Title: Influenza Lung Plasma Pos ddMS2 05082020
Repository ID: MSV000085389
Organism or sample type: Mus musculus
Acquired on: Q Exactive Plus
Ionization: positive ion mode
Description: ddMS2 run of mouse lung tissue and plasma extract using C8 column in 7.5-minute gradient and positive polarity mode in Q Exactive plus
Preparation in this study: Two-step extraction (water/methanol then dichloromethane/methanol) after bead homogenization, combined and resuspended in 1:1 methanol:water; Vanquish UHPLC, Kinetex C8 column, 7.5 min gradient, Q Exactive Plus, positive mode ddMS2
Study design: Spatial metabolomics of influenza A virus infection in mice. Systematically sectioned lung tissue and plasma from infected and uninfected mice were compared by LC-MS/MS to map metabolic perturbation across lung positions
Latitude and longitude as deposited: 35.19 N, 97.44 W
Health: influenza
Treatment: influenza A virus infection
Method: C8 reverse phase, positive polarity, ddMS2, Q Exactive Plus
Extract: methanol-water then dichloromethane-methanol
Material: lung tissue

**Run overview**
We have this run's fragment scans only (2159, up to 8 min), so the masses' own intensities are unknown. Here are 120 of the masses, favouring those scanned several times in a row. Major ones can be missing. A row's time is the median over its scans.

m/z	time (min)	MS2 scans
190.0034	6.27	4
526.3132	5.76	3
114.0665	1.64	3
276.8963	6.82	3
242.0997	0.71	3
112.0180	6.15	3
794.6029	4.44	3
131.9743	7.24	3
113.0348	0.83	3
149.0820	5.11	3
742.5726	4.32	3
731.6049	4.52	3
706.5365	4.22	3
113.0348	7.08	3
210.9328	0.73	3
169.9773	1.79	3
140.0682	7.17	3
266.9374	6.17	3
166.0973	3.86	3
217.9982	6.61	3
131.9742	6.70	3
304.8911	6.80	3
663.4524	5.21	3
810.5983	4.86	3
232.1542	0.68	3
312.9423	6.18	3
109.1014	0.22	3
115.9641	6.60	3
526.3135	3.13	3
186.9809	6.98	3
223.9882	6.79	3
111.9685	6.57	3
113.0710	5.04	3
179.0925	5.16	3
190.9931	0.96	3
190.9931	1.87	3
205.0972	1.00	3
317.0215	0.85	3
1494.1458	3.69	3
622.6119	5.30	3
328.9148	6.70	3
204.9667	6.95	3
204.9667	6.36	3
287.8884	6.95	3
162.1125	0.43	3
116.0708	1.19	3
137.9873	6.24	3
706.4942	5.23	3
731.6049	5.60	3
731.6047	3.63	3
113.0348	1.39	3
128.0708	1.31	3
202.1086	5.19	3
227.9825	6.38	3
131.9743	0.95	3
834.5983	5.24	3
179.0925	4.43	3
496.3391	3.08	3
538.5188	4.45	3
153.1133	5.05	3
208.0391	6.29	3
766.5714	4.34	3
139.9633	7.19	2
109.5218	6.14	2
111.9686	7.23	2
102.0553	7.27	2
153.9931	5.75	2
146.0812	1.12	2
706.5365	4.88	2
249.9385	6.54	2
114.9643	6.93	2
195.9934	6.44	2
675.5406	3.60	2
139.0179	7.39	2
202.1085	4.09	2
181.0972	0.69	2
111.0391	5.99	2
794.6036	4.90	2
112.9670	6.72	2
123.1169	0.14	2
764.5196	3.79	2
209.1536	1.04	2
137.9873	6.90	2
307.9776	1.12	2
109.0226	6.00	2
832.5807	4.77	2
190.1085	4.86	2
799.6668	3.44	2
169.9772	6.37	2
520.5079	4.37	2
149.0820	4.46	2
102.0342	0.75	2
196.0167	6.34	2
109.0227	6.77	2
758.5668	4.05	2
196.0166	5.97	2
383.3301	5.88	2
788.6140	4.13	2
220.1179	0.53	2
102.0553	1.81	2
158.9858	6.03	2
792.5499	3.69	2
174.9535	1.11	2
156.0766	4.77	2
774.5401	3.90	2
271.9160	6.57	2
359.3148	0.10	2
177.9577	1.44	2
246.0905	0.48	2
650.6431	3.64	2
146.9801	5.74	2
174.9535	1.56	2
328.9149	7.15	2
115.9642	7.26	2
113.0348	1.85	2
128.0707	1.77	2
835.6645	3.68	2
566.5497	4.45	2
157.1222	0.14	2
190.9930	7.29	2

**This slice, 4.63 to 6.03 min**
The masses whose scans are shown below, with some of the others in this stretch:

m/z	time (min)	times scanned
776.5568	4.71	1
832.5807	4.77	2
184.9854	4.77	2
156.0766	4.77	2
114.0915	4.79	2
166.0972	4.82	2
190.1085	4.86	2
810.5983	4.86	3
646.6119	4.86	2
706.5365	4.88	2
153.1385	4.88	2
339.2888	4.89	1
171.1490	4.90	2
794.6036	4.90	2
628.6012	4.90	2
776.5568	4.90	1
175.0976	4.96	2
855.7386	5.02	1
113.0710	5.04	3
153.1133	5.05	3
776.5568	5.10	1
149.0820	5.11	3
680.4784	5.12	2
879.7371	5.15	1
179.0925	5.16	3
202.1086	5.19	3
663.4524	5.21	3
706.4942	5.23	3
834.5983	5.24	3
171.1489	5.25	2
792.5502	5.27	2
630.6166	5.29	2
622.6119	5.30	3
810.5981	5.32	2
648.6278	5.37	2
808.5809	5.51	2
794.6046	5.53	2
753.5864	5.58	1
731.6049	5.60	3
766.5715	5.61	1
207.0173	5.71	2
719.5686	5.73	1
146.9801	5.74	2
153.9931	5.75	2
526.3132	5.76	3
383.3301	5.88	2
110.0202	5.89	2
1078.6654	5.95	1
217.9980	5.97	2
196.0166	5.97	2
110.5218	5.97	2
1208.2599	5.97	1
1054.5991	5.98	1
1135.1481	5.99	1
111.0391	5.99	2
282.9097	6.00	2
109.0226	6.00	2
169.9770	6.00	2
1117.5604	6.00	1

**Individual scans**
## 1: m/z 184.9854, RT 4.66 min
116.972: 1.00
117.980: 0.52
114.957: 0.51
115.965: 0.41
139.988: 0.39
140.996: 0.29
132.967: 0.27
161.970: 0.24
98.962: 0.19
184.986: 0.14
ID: Reads as inorganic or metal-containing ion.

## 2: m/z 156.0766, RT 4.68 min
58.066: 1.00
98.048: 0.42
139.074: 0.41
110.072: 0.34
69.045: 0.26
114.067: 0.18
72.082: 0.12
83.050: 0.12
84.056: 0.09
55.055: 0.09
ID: Ion C6H10N3O2+, likely [M+H]+ of C6H9N3O2; structure open.
Candidates for C6H9N3O2 [M+H]+, with the chance of each: histidine, NC(Cc1c[nH]cn1)C(=O)O 0.36; not listed 0.64
Peaks: 55.055: C4H7+; 58.066: C3H8N+ (C3H2N2O2 lost); 69.045: C3H5N2+ (C3H5NO2 lost); 72.082: C4H10N+ (C2N2O2 lost); 83.050: C5H7O+ (CH3N3O lost); 84.056: C3H6N3+ (C3H4O2 lost); 110.072: C5H8N3+ (CH2O2 lost); 114.067: C4H8N3O+ (C2H2O lost); 139.074: C6H9N3O+•

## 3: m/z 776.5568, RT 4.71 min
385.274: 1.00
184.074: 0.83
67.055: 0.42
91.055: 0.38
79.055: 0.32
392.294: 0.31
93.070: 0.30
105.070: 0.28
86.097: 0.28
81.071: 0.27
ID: Best ion formula, uncertain: C45H79NO7P+.
Peaks: 67.055: C5H7+; 79.055: C6H7+; 81.071: C6H9+; 86.097: C5H12N+; 91.055: C7H7+; 93.070: C7H9+; 105.070: C8H9+; 184.074: C5H15NO4P+; 392.294: C20H43NO4P+

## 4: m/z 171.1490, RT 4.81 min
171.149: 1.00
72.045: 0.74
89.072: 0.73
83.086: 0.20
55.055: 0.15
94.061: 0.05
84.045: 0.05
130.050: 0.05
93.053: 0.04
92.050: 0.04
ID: Ion C9H19N2O+, likely [M+H]+ of C9H18N2O; structure open.
Candidates for C9H18N2O [M+H]+, with the chance of each: 3-Cyclohexyl-1,1-dimethylurea, CN(C)C(=O)NC1CCCCC1 0.27; not listed 0.73
Peaks: 55.055: C4H7+; 72.045: C3H6NO+ (C6H13N lost); 83.086: C6H11+ (C3H8N2O lost); 84.045: C4H6NO+ (C5H13N lost); 89.072: C3H9N2O+ (C6H10 lost); 92.050: C6H6N+; 171.149: precursor

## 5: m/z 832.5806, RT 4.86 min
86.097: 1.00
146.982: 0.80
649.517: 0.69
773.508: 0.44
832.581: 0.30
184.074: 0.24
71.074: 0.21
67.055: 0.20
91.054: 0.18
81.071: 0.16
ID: Ion C46H84NNaO8P+, likely [M+Na]+ of C46H84NO8P; structure open. Likely class: Glycerophospholipids.
Peaks: 67.055: C5H7+; 81.071: C6H9+; 86.097: C5H12N+; 91.054: C7H7+; 146.982: C2H5NaO4P+; 832.581: precursor

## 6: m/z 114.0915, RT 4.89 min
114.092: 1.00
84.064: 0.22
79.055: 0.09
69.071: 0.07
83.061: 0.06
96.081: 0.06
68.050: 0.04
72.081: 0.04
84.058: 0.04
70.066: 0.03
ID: Ion formula C6H12NO+; adduct and structure open.
Peaks: 68.050: C4H6N+ (C2H6O lost); 69.071: C5H9+ (CH3NO lost); 70.066: C4H8N+ (C2H4O lost); 72.081: C4H10N+ (C2H2O lost); 79.055: C6H7+ (H2O + NH3 lost); 96.081: C6H10N+ (H2O lost); 114.092: precursor

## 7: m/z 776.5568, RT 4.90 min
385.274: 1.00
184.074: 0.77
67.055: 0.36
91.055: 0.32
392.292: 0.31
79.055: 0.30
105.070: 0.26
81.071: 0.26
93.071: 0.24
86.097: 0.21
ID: Best ion formula, uncertain: C45H79NO7P+.
Peaks: 67.055: C5H7+; 79.055: C6H7+; 81.071: C6H9+; 86.097: C5H12N+; 91.055: C7H7+; 93.071: C7H9+; 105.070: C8H9+; 184.074: C5H15NO4P+; 392.292: C20H43NO4P+

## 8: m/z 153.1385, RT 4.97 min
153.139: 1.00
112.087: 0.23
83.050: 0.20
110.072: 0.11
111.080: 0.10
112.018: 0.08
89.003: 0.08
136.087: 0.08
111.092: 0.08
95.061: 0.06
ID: Best ion formula, uncertain: C9H17N2+. A better scan would help confirm this.

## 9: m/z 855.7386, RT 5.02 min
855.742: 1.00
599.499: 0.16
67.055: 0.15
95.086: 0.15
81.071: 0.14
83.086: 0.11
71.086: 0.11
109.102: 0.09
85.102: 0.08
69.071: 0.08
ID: Best ion formula, uncertain: C50H99N2O8+. A better scan would help confirm this.
Peaks: 67.055: C5H7+; 69.071: C5H9+; 71.086: C5H11+; 81.071: C6H9+; 83.086: C6H11+; 85.102: C6H13+; 95.086: C7H11+; 109.102: C8H13+; 855.742: precursor

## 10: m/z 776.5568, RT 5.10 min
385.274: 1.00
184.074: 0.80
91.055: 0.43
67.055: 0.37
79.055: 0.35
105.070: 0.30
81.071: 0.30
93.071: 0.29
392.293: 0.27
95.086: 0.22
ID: Best ion formula, uncertain: C45H79NO7P+. Likely class: Glycerophospholipids.
Peaks: 67.055: C5H7+; 79.055: C6H7+; 81.071: C6H9+; 91.055: C7H7+; 93.071: C7H9+; 95.086: C7H11+; 105.070: C8H9+; 184.074: C5H15NO4P+; 392.293: C20H43NO4P+

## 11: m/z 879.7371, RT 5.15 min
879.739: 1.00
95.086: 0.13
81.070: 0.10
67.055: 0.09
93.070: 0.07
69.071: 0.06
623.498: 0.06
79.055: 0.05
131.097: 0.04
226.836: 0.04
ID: Best ion formula, uncertain: C52H99N2O8+.
Peaks: 67.055: C5H7+; 69.071: C5H9+; 79.055: C6H7+; 81.070: C6H9+; 93.070: C7H9+; 95.086: C7H11+; 879.739: precursor

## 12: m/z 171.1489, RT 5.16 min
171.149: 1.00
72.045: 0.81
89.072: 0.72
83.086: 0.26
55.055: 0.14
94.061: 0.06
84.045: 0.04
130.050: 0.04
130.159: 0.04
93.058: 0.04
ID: Ion C9H19N2O+, likely [M+H]+ of C9H18N2O; structure open.
Candidates for C9H18N2O [M+H]+, with the chance of each: 3-Cyclohexyl-1,1-dimethylurea, CN(C)C(=O)NC1CCCCC1 0.27; not listed 0.73
Peaks: 55.055: C4H7+; 72.045: C3H6NO+ (C6H13N lost); 83.086: C6H11+ (C3H8N2O lost); 84.045: C4H6NO+ (C5H13N lost); 89.072: C3H9N2O+ (C6H10 lost); 171.149: precursor

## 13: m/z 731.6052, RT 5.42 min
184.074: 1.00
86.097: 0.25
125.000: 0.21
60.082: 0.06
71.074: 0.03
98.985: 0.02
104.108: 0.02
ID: SM 36:1;O2, C41H83N2O6P, [M+H]+; sphingomyelin by its class-specific fragments.
Peaks: 60.082: C3H10N+; 86.097: C5H12N+; 125.000: C2H6O4P+; 184.074: C5H15NO4P+

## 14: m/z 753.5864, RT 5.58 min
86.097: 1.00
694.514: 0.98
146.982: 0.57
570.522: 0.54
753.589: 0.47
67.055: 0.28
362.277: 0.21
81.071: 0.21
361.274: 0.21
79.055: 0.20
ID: Elutes with scan 13, and the two masses fit one molecule, C41H83N2O6P, as [M+H]+ there and [M+Na]+ here. That would make the ion C41H83N2NaO6P+.
Peaks: 67.055: C5H7+; 79.055: C6H7+; 81.071: C6H9+; 86.097: C5H12N+; 146.982: C2H5NaO4P+; 570.522: C36H69NNaO2+; 753.589: precursor

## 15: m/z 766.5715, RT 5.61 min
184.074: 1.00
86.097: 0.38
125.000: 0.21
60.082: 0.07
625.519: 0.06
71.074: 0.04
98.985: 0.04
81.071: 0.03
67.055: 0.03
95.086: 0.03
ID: Ion formula C44H81NO7P+; adduct and structure open. Likely class: Glycerophospholipids.
Peaks: 60.082: C3H10N+; 86.097: C5H12N+; 125.000: C2H6O4P+; 184.074: C5H15NO4P+; 625.519: C34H74O7P+

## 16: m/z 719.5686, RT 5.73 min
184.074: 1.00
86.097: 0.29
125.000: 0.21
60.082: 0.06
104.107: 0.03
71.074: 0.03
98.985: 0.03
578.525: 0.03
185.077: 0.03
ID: Ion C39H80N2O7P+, likely [M+H]+ of C39H79N2O7P; structure open.
Peaks: 60.082: C3H10N+; 86.097: C5H12N+; 125.000: C2H6O4P+; 184.074: C5H15NO4P+

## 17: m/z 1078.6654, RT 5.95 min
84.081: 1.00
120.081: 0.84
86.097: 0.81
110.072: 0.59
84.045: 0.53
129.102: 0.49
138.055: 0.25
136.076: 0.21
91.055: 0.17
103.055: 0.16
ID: By mass alone: 138.055 C7H8NO2+, 120.081 C8H10N+, 110.072 C5H8N3+, 103.055 C8H7+, 91.055 C7H7+, 86.097 C5H12N+, 84.081 C5H10N+, 84.045 C4H6NO+. Possible markers: 120.081 (phenylalanine immonium), 110.072 (histidine immonium), 91.055 (benzyl or tropylium).

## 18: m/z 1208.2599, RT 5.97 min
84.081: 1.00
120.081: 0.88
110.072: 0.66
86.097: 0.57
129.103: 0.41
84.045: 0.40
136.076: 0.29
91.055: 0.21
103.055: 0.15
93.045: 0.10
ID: By mass alone: 136.076 C8H10NO+, 120.081 C8H10N+, 110.072 C5H8N3+, 103.055 C8H7+, 93.045 C5H5N2+, 91.055 C7H7+, 86.097 C5H12N+, 84.081 C5H10N+, 84.045 C4H6NO+. Possible markers: 136.076 (tyrosine immonium), 120.081 (phenylalanine immonium), 110.072 (histidine immonium).

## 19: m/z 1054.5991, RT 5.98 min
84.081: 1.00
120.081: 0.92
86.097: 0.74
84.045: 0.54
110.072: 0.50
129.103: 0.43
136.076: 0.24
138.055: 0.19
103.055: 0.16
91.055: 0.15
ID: By mass alone: 120.081 C8H10N+, 110.072 C5H8N3+, 103.055 C8H7+, 91.055 C7H7+, 86.097 C5H12N+, 84.081 C5H10N+, 84.045 C4H6NO+. Possible markers: 120.081 (phenylalanine immonium), 110.072 (histidine immonium), 91.055 (benzyl or tropylium).

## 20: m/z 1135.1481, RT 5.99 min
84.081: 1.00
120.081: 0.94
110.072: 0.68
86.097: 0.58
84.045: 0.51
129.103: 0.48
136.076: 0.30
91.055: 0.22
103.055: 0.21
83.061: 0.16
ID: By mass alone: 120.081 C8H10N+, 110.072 C5H8N3+, 103.055 C8H7+, 91.055 C7H7+, 86.097 C5H12N+, 84.081 C5H10N+, 84.045 C4H6NO+, 83.061 C4H7N2+. Possible markers: 120.081 (phenylalanine immonium), 110.072 (histidine immonium), 91.055 (benzyl or tropylium).

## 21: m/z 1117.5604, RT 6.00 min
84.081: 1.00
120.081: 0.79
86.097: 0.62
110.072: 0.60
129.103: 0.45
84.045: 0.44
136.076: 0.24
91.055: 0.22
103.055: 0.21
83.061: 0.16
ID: By mass alone: 120.081 C8H10N+, 110.072 C5H8N3+, 103.055 C8H7+, 91.055 C7H7+, 86.097 C5H12N+, 84.081 C5H10N+, 84.045 C4H6NO+, 83.061 C4H7N2+. Possible markers: 120.081 (phenylalanine immonium), 110.072 (histidine immonium), 91.055 (benzyl or tropylium).

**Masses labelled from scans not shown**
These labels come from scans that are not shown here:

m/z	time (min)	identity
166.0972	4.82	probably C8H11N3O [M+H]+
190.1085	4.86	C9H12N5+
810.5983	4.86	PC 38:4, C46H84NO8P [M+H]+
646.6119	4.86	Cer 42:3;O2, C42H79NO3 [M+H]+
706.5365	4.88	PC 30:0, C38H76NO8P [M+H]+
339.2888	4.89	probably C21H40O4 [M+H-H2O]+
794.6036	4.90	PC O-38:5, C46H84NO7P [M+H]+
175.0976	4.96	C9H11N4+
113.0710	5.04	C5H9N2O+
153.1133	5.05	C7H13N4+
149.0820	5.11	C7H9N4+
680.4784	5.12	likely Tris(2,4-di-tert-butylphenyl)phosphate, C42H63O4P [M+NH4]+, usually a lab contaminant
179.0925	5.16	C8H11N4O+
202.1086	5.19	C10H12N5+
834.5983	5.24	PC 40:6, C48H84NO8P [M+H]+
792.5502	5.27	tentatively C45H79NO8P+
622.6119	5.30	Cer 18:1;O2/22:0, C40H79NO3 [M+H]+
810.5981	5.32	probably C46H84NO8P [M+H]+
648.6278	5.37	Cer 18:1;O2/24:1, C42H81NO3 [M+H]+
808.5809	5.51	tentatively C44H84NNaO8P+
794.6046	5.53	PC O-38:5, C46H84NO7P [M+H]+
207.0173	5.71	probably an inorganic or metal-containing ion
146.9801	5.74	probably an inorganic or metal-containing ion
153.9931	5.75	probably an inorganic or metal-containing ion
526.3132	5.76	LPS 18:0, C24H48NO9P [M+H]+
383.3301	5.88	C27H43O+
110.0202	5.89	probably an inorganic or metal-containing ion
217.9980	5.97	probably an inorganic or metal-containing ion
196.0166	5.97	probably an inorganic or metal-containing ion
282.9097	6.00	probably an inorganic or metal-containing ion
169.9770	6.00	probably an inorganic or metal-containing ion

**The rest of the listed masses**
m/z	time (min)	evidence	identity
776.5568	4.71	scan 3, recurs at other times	tentatively C45H79NO7P+ (perhaps background, or a peak's tail)
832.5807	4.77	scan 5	probably C46H84NO8P [M+Na]+
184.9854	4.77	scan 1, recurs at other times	probably an inorganic or metal-containing ion (perhaps background, or a peak's tail)
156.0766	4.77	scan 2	probably C6H9N3O2 [M+H]+
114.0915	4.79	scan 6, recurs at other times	C6H12NO+ (perhaps background, or a peak's tail)
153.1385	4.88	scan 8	tentatively C9H17N2+
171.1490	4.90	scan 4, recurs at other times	probably C9H18N2O [M+H]+ (perhaps background, or a peak's tail)
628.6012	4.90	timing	probably [M+H-H2O]+ of the molecule that gives 646.6119 (Cer 42:3;O2)
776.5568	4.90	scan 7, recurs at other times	tentatively C45H79NO7P+ (perhaps background, or a peak's tail)
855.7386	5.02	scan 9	tentatively C50H99N2O8+
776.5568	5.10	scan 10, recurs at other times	tentatively C45H79NO7P+ (perhaps background, or a peak's tail)
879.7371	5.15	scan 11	tentatively C52H99N2O8+
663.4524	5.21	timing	probably [M+H]+ of the molecule that gives 680.4784 (likely Tris(2,4-di-tert-butylphenyl)phosphate), usually a lab contaminant
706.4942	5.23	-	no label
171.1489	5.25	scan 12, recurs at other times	probably C9H18N2O [M+H]+ (perhaps background, or a peak's tail)
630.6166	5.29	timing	probably [M+H-H2O]+ of the molecule that gives 648.6278 (Cer 18:1;O2/24:1)
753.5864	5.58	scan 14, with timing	probably [M+Na]+ of the molecule that gives 731.6049 (SM 36:1;O2)
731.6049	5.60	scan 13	SM 36:1;O2, C41H83N2O6P [M+H]+
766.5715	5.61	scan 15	C44H81NO7P+
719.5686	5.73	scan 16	probably C39H79N2O7P [M+H]+
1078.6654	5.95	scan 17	no label
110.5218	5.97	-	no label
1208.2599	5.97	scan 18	no label
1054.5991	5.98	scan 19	no label
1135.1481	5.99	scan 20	no label
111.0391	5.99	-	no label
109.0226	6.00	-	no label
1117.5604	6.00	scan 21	no label

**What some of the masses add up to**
- At 4.86 min, 2 masses probably come from one molecule, Cer 42:3;O2 (C42H79NO3): 646.6119 [M+H]+ and 628.6012 [M+H-H2O]+.
- At 5.12 min, 2 masses probably come from one molecule, likely Tris(2,4-di-tert-butylphenyl)phosphate (C42H63O4P), usually a lab contaminant: 680.4784 [M+NH4]+ and 663.4524 [M+H]+.
- At 5.37 min, 2 masses probably come from one molecule, Cer 18:1;O2/24:1 (C42H81NO3): 648.6278 [M+H]+ and 630.6166 [M+H-H2O]+.
- At 5.60 min, 2 masses probably come from one molecule, SM 36:1;O2 (C41H83N2O6P): 731.6049 [M+H]+ and 753.5864 [M+Na]+.